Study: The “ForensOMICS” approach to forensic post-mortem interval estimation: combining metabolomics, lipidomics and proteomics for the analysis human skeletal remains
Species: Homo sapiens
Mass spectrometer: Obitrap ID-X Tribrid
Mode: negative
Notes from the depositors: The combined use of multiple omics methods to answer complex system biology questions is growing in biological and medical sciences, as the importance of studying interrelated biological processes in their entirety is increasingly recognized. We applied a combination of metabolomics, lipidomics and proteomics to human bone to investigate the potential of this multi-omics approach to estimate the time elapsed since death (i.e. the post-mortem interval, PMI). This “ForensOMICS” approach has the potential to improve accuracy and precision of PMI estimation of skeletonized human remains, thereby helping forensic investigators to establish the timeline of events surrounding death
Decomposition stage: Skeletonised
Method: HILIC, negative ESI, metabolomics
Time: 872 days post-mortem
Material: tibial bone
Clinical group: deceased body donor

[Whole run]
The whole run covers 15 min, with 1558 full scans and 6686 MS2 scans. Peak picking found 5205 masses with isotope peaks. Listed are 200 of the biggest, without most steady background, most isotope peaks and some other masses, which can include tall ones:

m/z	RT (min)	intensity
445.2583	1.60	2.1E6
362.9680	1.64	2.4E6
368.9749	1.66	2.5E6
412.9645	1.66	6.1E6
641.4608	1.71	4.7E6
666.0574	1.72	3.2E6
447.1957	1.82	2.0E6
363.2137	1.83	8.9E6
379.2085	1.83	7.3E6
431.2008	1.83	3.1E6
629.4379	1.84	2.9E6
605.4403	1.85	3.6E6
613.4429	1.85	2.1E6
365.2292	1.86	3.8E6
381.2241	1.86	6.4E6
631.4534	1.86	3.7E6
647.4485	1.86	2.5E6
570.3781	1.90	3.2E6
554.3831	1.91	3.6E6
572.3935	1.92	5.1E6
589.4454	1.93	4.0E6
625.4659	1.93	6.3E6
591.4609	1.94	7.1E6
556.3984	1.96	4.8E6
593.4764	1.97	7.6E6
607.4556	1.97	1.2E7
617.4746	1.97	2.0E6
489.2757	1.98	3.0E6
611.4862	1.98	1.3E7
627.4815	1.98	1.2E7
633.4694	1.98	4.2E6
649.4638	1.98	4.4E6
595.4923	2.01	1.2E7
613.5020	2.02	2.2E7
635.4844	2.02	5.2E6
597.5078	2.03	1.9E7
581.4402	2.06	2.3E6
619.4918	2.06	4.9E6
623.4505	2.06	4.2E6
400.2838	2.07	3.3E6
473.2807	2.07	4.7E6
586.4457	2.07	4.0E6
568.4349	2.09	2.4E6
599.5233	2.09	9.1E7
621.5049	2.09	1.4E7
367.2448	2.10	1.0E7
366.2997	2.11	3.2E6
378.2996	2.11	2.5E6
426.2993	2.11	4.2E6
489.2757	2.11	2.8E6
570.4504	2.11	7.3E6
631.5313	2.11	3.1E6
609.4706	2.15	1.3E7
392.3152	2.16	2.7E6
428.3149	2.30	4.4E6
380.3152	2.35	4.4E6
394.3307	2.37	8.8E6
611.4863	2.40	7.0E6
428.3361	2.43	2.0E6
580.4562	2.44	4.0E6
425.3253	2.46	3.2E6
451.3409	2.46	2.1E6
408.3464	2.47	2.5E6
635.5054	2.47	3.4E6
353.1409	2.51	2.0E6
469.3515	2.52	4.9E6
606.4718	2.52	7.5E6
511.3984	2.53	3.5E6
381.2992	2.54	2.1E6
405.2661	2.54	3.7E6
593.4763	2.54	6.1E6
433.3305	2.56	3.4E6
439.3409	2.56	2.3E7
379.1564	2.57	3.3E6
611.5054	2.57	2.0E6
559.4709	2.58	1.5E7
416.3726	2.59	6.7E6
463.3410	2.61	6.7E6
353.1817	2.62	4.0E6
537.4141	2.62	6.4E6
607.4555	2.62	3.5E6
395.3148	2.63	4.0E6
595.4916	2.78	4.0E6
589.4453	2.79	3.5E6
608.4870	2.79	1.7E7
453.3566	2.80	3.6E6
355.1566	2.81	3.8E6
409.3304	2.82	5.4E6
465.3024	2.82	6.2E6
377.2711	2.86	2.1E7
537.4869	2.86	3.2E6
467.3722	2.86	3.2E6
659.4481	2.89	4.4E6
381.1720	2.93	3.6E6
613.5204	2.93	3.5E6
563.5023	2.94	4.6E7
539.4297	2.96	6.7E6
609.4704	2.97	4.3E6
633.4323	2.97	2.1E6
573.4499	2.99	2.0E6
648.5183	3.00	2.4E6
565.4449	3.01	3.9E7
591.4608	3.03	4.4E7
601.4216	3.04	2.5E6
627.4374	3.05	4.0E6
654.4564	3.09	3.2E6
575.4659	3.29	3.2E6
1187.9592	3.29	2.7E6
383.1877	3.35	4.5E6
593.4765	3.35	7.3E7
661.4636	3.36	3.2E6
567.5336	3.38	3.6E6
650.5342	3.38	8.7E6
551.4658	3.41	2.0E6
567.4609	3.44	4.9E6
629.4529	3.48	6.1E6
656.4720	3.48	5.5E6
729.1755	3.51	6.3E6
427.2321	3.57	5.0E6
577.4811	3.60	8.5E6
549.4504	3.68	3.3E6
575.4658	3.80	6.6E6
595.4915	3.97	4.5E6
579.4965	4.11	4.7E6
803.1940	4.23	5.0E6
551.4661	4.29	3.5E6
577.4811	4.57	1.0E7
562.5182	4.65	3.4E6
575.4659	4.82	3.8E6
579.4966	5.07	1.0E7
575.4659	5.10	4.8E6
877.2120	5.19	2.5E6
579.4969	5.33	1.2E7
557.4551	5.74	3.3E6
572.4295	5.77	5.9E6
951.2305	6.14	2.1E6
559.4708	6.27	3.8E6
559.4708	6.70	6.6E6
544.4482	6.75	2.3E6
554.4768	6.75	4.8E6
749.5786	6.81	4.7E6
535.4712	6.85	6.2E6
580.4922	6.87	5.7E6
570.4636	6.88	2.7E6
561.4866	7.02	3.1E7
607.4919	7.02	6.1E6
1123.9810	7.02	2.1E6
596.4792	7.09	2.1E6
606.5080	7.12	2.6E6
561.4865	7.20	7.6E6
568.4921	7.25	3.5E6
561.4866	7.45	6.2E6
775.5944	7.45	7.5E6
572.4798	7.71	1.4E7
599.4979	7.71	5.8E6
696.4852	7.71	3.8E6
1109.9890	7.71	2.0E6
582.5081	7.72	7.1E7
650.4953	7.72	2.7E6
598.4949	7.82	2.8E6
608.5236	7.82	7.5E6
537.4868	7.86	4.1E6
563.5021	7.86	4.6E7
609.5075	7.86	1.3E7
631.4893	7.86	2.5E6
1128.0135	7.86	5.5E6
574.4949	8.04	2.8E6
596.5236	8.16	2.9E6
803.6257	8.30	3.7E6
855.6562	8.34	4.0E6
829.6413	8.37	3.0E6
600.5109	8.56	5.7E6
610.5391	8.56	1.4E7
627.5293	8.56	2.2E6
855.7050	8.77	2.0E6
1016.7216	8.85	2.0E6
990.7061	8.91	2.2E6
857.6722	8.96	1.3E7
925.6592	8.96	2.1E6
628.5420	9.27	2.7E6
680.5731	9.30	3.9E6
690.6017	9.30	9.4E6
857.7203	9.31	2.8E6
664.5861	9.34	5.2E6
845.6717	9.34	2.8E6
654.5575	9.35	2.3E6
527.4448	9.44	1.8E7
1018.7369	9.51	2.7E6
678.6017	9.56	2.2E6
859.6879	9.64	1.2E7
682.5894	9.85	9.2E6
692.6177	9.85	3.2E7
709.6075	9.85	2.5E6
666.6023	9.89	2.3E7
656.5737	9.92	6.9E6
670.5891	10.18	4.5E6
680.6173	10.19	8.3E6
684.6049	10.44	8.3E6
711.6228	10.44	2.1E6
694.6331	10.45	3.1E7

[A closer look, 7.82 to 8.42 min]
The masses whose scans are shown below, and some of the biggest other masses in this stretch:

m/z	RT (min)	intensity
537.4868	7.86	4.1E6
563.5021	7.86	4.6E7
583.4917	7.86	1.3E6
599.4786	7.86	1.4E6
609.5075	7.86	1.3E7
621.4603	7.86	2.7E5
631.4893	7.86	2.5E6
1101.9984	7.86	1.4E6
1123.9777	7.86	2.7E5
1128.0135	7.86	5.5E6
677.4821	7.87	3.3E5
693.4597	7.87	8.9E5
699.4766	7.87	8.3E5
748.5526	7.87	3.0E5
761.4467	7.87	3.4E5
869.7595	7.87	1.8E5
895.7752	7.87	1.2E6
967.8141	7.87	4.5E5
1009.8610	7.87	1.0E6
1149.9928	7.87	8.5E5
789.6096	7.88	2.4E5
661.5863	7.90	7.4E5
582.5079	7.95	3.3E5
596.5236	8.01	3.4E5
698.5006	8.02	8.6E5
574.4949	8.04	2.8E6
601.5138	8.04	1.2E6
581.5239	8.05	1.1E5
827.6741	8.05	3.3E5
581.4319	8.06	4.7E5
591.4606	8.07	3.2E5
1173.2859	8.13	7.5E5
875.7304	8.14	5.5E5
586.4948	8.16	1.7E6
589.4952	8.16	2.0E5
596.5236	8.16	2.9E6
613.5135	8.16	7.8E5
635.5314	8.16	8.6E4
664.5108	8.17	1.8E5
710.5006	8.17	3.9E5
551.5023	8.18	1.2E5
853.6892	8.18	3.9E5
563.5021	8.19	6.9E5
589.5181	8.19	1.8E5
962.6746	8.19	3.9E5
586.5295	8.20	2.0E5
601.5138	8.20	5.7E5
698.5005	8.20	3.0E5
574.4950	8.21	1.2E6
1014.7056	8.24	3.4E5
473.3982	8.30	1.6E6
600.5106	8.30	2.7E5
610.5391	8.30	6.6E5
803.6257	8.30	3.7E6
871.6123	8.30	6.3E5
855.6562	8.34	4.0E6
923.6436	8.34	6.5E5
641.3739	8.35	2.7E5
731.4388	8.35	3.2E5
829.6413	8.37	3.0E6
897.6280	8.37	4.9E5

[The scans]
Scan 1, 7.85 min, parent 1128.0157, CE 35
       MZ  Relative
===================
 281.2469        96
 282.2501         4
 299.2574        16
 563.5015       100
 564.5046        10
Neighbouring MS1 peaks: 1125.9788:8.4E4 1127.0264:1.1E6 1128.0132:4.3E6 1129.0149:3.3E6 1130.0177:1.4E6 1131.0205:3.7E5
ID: Best ion formula, uncertain: C72H135O8-. Confidence 0.72.
Peak formulas, by exact mass: m/z 299.2574 C18H35O3- | m/z 281.2469 C18H33O2-

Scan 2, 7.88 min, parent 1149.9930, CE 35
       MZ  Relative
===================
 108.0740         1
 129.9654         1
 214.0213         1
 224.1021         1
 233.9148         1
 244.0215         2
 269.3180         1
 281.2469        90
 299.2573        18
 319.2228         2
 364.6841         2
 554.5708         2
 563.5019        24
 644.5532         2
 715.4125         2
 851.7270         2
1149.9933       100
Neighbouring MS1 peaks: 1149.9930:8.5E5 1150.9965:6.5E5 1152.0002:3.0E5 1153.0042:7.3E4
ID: Best ion formula, uncertain: C72H134NaO8-. Another ion of the same compound would help confirm this. Confidence 0.70.
Peak formulas, by exact mass: m/z 1149.9933 C72H134NaO8- precursor | m/z 299.2573 C18H35O3-

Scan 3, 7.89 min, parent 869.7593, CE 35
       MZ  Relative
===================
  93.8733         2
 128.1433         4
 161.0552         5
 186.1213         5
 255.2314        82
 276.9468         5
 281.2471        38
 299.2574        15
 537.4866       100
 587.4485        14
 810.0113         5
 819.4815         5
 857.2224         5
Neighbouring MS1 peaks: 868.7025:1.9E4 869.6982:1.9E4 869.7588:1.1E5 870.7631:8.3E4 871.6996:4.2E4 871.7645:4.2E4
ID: Best ion formula, uncertain: C56H101O6-.
Peak formulas, by exact mass: m/z 537.4866 C34H65O4- | m/z 299.2574 C18H35O3- | m/z 281.2471 C18H33O2- | m/z 255.2314 C16H31O2-

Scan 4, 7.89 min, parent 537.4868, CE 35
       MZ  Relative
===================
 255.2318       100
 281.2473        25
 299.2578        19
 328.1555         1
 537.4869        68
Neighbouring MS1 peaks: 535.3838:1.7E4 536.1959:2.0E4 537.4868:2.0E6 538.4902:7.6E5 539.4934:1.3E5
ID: The ion is C34H65O4-. Confidence 0.99. Likely class: Fatty Acyls.
Peak formulas, by exact mass: m/z 537.4869 C34H65O4- precursor | m/z 299.2578 C18H35O3- | m/z 281.2473 C18H33O2- | m/z 255.2318 C16H31O2-

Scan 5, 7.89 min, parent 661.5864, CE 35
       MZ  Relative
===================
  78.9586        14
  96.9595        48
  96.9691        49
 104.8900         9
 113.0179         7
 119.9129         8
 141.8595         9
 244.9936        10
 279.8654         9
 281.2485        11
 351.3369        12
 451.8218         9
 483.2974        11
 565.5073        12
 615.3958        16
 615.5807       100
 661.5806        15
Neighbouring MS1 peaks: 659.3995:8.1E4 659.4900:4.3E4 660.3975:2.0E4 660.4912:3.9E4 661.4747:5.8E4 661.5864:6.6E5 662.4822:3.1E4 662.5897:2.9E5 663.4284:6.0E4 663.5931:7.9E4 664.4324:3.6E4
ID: Reads as inorganic or metal-containing ion. Confidence 0.80.

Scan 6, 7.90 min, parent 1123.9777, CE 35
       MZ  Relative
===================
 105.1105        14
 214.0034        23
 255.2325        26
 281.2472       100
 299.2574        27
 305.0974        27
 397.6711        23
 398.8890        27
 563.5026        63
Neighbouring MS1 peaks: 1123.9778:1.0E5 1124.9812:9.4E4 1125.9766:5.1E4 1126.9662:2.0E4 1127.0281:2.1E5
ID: Best ion formula, uncertain: C70H132NaO8-. Another ion of the same compound would help confirm this.

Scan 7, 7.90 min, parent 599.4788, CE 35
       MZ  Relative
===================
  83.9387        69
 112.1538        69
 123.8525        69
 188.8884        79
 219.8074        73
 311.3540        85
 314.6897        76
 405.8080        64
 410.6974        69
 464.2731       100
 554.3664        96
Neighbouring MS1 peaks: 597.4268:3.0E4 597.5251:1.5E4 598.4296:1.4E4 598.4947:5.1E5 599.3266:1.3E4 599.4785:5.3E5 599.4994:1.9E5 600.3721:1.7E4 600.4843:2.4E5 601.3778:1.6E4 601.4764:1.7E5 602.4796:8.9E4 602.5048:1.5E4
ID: The ion is C36H68ClO4-. Another ion of the same compound would help confirm this. Much of the strong signal is not assigned to this ion.

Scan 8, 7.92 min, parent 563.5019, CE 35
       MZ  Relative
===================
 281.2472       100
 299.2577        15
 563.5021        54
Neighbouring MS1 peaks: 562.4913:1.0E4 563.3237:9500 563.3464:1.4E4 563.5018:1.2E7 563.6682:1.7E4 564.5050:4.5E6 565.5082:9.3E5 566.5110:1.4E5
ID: Elutes with scan 7, and the two masses fit one molecule, C36H68O4, as [M+Cl]- there and [M-H]- here. The ion is then C36H67O4-.
Peak formulas, by exact mass: m/z 563.5021 C36H67O4- precursor | m/z 299.2577 C18H35O3- | m/z 281.2472 C18H33O2-

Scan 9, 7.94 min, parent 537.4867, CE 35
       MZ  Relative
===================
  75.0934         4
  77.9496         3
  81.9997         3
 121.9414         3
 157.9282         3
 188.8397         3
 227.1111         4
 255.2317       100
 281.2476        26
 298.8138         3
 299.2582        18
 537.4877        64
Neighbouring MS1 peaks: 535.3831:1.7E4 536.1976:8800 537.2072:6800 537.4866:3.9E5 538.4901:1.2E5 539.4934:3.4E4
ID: The ion is C34H65O4-. Confidence 0.99. Likely class: Fatty Acyls.
Peak formulas, by exact mass: m/z 537.4877 C34H65O4- precursor | m/z 299.2582 C18H35O3- | m/z 281.2476 C18H33O2- | m/z 255.2317 C16H31O2-

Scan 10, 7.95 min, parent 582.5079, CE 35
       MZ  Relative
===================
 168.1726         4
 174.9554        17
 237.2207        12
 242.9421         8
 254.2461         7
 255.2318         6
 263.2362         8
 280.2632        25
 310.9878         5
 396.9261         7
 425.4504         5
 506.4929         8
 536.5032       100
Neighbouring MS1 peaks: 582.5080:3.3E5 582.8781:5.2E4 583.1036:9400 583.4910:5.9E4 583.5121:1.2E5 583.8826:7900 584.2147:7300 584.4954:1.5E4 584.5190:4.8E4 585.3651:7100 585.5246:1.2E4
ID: The ion is C35H68NO5-. Confidence 1.00. Likely class: Sphingolipids.
Peak formulas, by exact mass: m/z 536.5032 C34H66NO3- | m/z 506.4929 C33H64NO2- | m/z 280.2632 C18H34NO- | m/z 263.2362 C18H31O- | m/z 255.2318 C16H31O2- | m/z 254.2461 C16H32NO- | m/z 237.2207 C16H29O-

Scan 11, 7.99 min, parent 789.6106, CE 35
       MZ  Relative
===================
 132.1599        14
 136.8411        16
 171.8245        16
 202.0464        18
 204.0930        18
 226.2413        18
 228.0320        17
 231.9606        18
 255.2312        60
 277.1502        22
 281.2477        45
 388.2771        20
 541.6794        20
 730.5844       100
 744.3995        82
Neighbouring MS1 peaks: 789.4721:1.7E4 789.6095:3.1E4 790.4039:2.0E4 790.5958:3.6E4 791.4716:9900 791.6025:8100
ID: Likely the lipid SM 37:1;O2 (C42H85N2O6P, [M+HCOO]-). A better scan would help confirm this. Confidence 0.81.
Peak formulas, by exact mass: m/z 281.2477 C18H33O2- | m/z 255.2312 C16H31O2- | m/z 202.0464 C4H13NO6P-

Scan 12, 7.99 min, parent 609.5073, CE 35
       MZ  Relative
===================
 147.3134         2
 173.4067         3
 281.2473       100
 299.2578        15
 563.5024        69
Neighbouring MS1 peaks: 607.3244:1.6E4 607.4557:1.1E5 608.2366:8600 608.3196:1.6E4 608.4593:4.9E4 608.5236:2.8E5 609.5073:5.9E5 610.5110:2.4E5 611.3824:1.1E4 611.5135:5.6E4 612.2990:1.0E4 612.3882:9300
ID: Appears at about the same time as scan 7, and the two masses fit one molecule, C36H68O4, as [M+Cl]- there and [M+HCOO]- here. The ion is then C37H69O6-.
Peak formulas, by exact mass: m/z 563.5024 C36H67O4- | m/z 299.2578 C18H35O3- | m/z 281.2473 C18H33O2-

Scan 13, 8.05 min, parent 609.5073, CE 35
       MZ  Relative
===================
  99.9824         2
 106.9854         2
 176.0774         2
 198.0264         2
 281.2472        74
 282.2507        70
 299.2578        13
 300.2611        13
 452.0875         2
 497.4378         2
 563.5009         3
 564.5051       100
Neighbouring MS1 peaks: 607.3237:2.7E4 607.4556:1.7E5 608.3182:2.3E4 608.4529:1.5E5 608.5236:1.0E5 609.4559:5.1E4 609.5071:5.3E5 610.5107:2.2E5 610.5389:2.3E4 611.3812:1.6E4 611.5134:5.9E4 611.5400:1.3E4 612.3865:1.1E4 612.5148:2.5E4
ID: Comes out with scan 7, and the two masses fit one molecule, C36H68O4, as [M+Cl]- there and [M+HCOO]- here. The ion is then C37H69O6-.
Peak formulas, by exact mass: m/z 299.2578 C18H35O3- | m/z 281.2472 C18H33O2-

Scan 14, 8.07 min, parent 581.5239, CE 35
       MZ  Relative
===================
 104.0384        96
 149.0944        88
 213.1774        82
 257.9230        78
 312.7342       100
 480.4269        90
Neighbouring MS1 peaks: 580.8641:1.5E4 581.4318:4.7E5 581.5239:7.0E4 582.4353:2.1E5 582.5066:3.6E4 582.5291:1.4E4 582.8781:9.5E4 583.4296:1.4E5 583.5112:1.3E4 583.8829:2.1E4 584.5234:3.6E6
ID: Best ion formula, uncertain: C35H69N2O4-. A better scan would help confirm this. The spectrum may be mixed.

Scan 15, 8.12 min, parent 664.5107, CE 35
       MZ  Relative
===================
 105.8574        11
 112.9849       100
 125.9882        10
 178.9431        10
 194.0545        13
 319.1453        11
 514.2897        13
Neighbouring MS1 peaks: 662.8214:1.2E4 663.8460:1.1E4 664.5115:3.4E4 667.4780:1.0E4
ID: Best ion formula, uncertain: C37H71NNaO7-. Another ion of the same compound would help confirm this. Confidence 0.67.
Peak formulas, by exact mass: m/z 112.9849 C2H2NaO4-

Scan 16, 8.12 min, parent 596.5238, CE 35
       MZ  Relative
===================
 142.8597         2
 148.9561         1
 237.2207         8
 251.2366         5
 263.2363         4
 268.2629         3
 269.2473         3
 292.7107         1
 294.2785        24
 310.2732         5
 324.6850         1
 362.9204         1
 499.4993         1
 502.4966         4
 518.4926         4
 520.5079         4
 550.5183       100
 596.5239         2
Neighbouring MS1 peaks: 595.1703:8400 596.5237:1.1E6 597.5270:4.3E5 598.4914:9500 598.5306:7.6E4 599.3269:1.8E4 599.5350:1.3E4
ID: C35H69NO3, seen as [M+HCOO]-: Cer 35:1;O2. (ceramide).
Peak formulas, by exact mass: m/z 596.5239 C36H70NO5- precursor | m/z 550.5183 C35H68NO3- | m/z 502.4966 C34H64NO- | m/z 294.2785 C19H36NO- | m/z 269.2473 C17H33O2- | m/z 268.2629 C17H34NO- | m/z 263.2363 C18H31O- | m/z 251.2366 C17H31O- | m/z 237.2207 C16H29O-

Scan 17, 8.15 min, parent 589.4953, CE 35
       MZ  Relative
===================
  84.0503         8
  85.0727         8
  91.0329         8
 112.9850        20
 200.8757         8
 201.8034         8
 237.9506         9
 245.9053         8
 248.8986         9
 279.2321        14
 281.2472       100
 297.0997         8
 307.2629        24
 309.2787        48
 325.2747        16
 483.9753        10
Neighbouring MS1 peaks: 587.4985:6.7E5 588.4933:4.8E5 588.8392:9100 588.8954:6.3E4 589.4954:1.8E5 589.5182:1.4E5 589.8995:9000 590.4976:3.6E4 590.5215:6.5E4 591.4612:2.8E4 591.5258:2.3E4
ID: Tentative formulas, best first: C34H70O5P-, score 0.27; C36H65N2O4-, score 0.10. The spectrum may be mixed.

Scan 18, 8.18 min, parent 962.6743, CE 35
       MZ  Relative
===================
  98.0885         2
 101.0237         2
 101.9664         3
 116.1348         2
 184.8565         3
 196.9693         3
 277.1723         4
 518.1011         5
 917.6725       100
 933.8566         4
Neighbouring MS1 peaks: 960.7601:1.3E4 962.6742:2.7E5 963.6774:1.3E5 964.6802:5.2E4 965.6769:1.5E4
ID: Best ion formula, uncertain: C51H96NO15-. A better scan would help confirm this. Confidence 0.69.

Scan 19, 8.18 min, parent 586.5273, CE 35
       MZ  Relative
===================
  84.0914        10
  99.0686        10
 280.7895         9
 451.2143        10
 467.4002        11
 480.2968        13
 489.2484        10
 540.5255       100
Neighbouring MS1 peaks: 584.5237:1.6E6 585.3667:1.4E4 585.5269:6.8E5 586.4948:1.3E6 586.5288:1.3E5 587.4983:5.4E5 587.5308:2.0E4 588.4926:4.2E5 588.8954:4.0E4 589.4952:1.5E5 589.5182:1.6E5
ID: Tentative formulas, best first: C37H68N3O2-, score 0.13. The spectrum may be mixed.

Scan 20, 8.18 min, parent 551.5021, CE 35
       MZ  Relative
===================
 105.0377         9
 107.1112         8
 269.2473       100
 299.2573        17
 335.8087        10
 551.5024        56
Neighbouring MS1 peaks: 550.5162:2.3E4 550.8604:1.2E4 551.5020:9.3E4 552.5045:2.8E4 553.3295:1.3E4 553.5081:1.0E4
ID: C35H67O4-; most likely C35H68O4 as [M-H]-. No structure assigned. Confidence 0.90. Likely class: Fatty Acyls.
Chance of each structure for C35H68O4 [M-H]-: 0.14 12-heptadecanoyloxyoctadecanoic acid, CCCCCCCCCCCCCCCCC(=O)OC(CCCCCC)CCCCCCCCCCC(=O)O | 0.12 13-heptadecanoyloxyoctadecanoic acid, CCCCCCCCCCCCCCCCC(=O)OC(CCCCC)CCCCCCCCCCCC(=O)O | 0.10 4-heptadecanoyloxyoctadecanoic acid, CCCCCCCCCCCCCCCCC(=O)OC(CCCCCCCCCCCCCC)CCC(=O)O | 0.10 11-heptadecanoyloxyoctadecanoic acid, CCCCCCCCCCCCCCCCC(=O)OC(CCCCCCC)CCCCCCCCCC(=O)O | 0.09 14-heptadecanoyloxyoctadecanoic acid, CCCCCCCCCCCCCCCCC(=O)OC(CCCC)CCCCCCCCCCCCC(=O)O | 0.45 something else
Peak formulas, by exact mass: m/z 551.5024 C35H67O4- precursor | m/z 299.2573 C18H35O3- | m/z 269.2473 C17H33O2-

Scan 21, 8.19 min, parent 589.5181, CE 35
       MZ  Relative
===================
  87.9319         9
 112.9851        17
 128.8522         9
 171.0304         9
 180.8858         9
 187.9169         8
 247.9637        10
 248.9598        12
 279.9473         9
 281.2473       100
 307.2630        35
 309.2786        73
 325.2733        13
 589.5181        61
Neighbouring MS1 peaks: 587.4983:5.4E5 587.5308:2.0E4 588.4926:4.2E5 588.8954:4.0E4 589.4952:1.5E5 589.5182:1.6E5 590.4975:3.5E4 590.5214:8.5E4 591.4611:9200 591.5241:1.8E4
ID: Best ion formula, uncertain: C38H69O4-. A better scan would help confirm this. Confidence 0.84. The spectrum may be mixed.
Peak formulas, by exact mass: m/z 589.5181 C38H69O4- precursor | m/z 325.2733 C20H37O3- | m/z 309.2786 C20H37O2- | m/z 307.2630 C20H35O2- | m/z 281.2473 C18H33O2-

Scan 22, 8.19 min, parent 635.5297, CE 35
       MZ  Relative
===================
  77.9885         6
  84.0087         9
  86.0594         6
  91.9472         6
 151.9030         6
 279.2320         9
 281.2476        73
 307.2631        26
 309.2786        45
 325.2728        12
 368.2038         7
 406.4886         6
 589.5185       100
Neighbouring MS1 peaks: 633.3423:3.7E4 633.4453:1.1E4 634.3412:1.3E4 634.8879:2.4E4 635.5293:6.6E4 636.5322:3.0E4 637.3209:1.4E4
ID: Best ion formula, uncertain: C39H71O6-. Another ion of the same compound would help confirm this. Confidence 0.60.
Peak formulas, by exact mass: m/z 589.5185 C38H69O4- | m/z 325.2728 C20H37O3- | m/z 309.2786 C20H37O2- | m/z 307.2631 C20H35O2- | m/z 281.2476 C18H33O2- | m/z 279.2320 C18H31O2-

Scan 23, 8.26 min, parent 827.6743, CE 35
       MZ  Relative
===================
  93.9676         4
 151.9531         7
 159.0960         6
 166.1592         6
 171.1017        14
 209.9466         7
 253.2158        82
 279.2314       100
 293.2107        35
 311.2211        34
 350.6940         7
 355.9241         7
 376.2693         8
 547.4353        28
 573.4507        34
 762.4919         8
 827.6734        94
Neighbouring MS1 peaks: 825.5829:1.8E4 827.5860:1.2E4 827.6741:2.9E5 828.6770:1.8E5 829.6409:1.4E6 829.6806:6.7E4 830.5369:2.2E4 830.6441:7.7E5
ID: Best ion formula, uncertain: C52H91O7-. Confidence 0.68.
Peak formulas, by exact mass: m/z 827.6734 C52H91O7- precursor | m/z 573.4507 C36H61O5- | m/z 547.4353 C34H59O5- | m/z 311.2211 C18H31O4- | m/z 293.2107 C18H29O3- | m/z 279.2314 C18H31O2- | m/z 253.2158 C16H29O2- | m/z 171.1017 C9H15O3-

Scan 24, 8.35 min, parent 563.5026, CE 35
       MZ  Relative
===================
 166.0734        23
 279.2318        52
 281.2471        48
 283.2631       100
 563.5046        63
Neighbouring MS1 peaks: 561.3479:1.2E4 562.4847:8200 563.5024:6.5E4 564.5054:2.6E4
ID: The ion is C36H67O4-. Confidence 0.99. Likely class: Fatty Acyls.
Peak formulas, by exact mass: m/z 563.5046 C36H67O4- precursor | m/z 283.2631 C18H35O2- | m/z 281.2471 C18H33O2- | m/z 279.2318 C18H31O2-

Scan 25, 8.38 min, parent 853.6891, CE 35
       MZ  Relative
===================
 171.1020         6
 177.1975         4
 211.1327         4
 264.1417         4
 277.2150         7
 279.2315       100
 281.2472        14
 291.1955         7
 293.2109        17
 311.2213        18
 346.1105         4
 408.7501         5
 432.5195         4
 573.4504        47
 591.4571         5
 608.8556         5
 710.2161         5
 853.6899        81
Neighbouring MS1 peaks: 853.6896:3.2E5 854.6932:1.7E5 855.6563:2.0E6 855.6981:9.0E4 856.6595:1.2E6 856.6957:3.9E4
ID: Best ion formula, uncertain: C54H93O7-. Confidence 0.77.
Peak formulas, by exact mass: m/z 853.6899 C54H93O7- precursor | m/z 591.4571 C36H63O6- | m/z 573.4504 C36H61O5- | m/z 311.2213 C18H31O4- | m/z 293.2109 C18H29O3- | m/z 291.1955 C18H27O3- | m/z 281.2472 C18H33O2- | m/z 279.2315 C18H31O2- | m/z 277.2150 C18H29O2- | m/z 211.1327 C12H19O3- | m/z 171.1020 C9H15O3-

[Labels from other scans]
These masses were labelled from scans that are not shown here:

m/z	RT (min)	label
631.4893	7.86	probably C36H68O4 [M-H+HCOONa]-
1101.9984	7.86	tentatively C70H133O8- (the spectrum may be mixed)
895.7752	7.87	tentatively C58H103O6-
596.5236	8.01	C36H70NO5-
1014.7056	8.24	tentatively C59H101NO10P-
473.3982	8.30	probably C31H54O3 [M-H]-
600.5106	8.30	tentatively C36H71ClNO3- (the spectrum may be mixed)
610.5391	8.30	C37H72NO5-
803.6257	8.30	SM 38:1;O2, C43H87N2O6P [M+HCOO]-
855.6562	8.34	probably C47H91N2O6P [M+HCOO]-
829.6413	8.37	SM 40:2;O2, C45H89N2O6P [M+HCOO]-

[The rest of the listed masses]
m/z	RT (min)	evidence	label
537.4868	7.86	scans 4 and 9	C34H65O4-
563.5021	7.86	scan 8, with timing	probably [M-H]- of the molecule that gives 631.4893 (C36H68O4)
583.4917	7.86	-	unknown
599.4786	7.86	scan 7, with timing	probably [M+Cl]- of the molecule that gives 631.4893 (C36H68O4)
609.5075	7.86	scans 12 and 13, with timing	probably [M+HCOO]- of the molecule that gives 631.4893 (C36H68O4)
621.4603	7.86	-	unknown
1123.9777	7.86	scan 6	tentatively C70H132NaO8-
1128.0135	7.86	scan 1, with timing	probably [2M-H]- of the molecule that gives 631.4893 (C36H68O4)
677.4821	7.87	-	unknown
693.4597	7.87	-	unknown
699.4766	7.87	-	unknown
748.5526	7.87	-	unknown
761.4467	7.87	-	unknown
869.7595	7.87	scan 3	tentatively C56H101O6-
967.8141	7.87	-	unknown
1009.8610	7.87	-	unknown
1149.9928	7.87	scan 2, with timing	probably [2M+Na-2H]- of the molecule that gives 631.4893 (C36H68O4)
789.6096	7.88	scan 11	likely SM 37:1;O2, C42H85N2O6P [M+HCOO]-
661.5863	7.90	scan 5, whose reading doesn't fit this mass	unknown
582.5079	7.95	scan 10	C35H68NO5-
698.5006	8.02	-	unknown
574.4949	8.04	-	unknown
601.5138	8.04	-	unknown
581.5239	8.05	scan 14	tentatively C35H69N2O4- (the spectrum may be mixed)
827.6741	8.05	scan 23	tentatively C52H91O7-
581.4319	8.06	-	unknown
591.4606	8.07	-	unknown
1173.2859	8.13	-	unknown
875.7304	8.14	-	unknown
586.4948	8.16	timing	probably [M+Cl]- of the molecule that gives 596.5236 (putatively Cer 35:1;O2)
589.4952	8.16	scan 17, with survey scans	probably an isotope peak of 586.4948
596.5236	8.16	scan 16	putatively Cer 35:1;O2, C35H69NO3 [M+HCOO]-
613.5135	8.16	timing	probably [M+NO3]- of the molecule that gives 596.5236 (putatively Cer 35:1;O2)
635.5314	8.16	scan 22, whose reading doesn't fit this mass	unknown
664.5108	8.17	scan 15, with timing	probably [M+HCOO+HCOONa]- of the molecule that gives 596.5236 (putatively Cer 35:1;O2)
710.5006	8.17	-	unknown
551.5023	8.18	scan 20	probably C35H68O4 [M-H]-
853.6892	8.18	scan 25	tentatively C54H93O7-
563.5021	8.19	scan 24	C36H67O4-
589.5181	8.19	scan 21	tentatively C38H69O4- (the spectrum may be mixed)
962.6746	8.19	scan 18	tentatively C51H96NO15-
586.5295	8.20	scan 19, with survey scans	probably an isotope peak of 584.5237
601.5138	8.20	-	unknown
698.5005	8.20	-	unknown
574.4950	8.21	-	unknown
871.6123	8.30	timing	probably [M+HCOO+HCOONa]- of the molecule that gives 803.6257 (SM 38:1;O2)
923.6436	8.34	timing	probably [M+HCOO+HCOONa]- of the molecule that gives 855.6562 (C47H91N2O6P)
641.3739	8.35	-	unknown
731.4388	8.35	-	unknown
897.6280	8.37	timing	probably [M+HCOO+HCOONa]- of the molecule that gives 829.6413 (SM 40:2;O2)

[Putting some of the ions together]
- At 7.86 min, 6 masses probably come from one molecule, C36H68O4: 631.4893 [M-H+HCOONa]-, 563.5021 [M-H]-, 609.5075 [M+HCOO]-, 599.4786 [M+Cl]-, 1128.0135 [2M-H]- and 1149.9928 [2M+Na-2H]-.
- At 8.16 min, 4 masses probably come from one molecule, putatively Cer 35:1;O2 (C35H69NO3): 596.5236 [M+HCOO]-, 586.4948 [M+Cl]-, 613.5135 [M+NO3]- and 664.5108 [M+HCOO+HCOONa]-.
- At 8.30 min, 2 masses probably come from one molecule, SM 38:1;O2 (C43H87N2O6P): 803.6257 [M+HCOO]- and 871.6123 [M+HCOO+HCOONa]-.
- At 8.34 min, 2 masses probably come from one molecule, C47H91N2O6P: 855.6562 [M+HCOO]- and 923.6436 [M+HCOO+HCOONa]-.
- At 8.37 min, 2 masses probably come from one molecule, SM 40:2;O2 (C45H89N2O6P): 829.6413 [M+HCOO]- and 897.6280 [M+HCOO+HCOONa]-.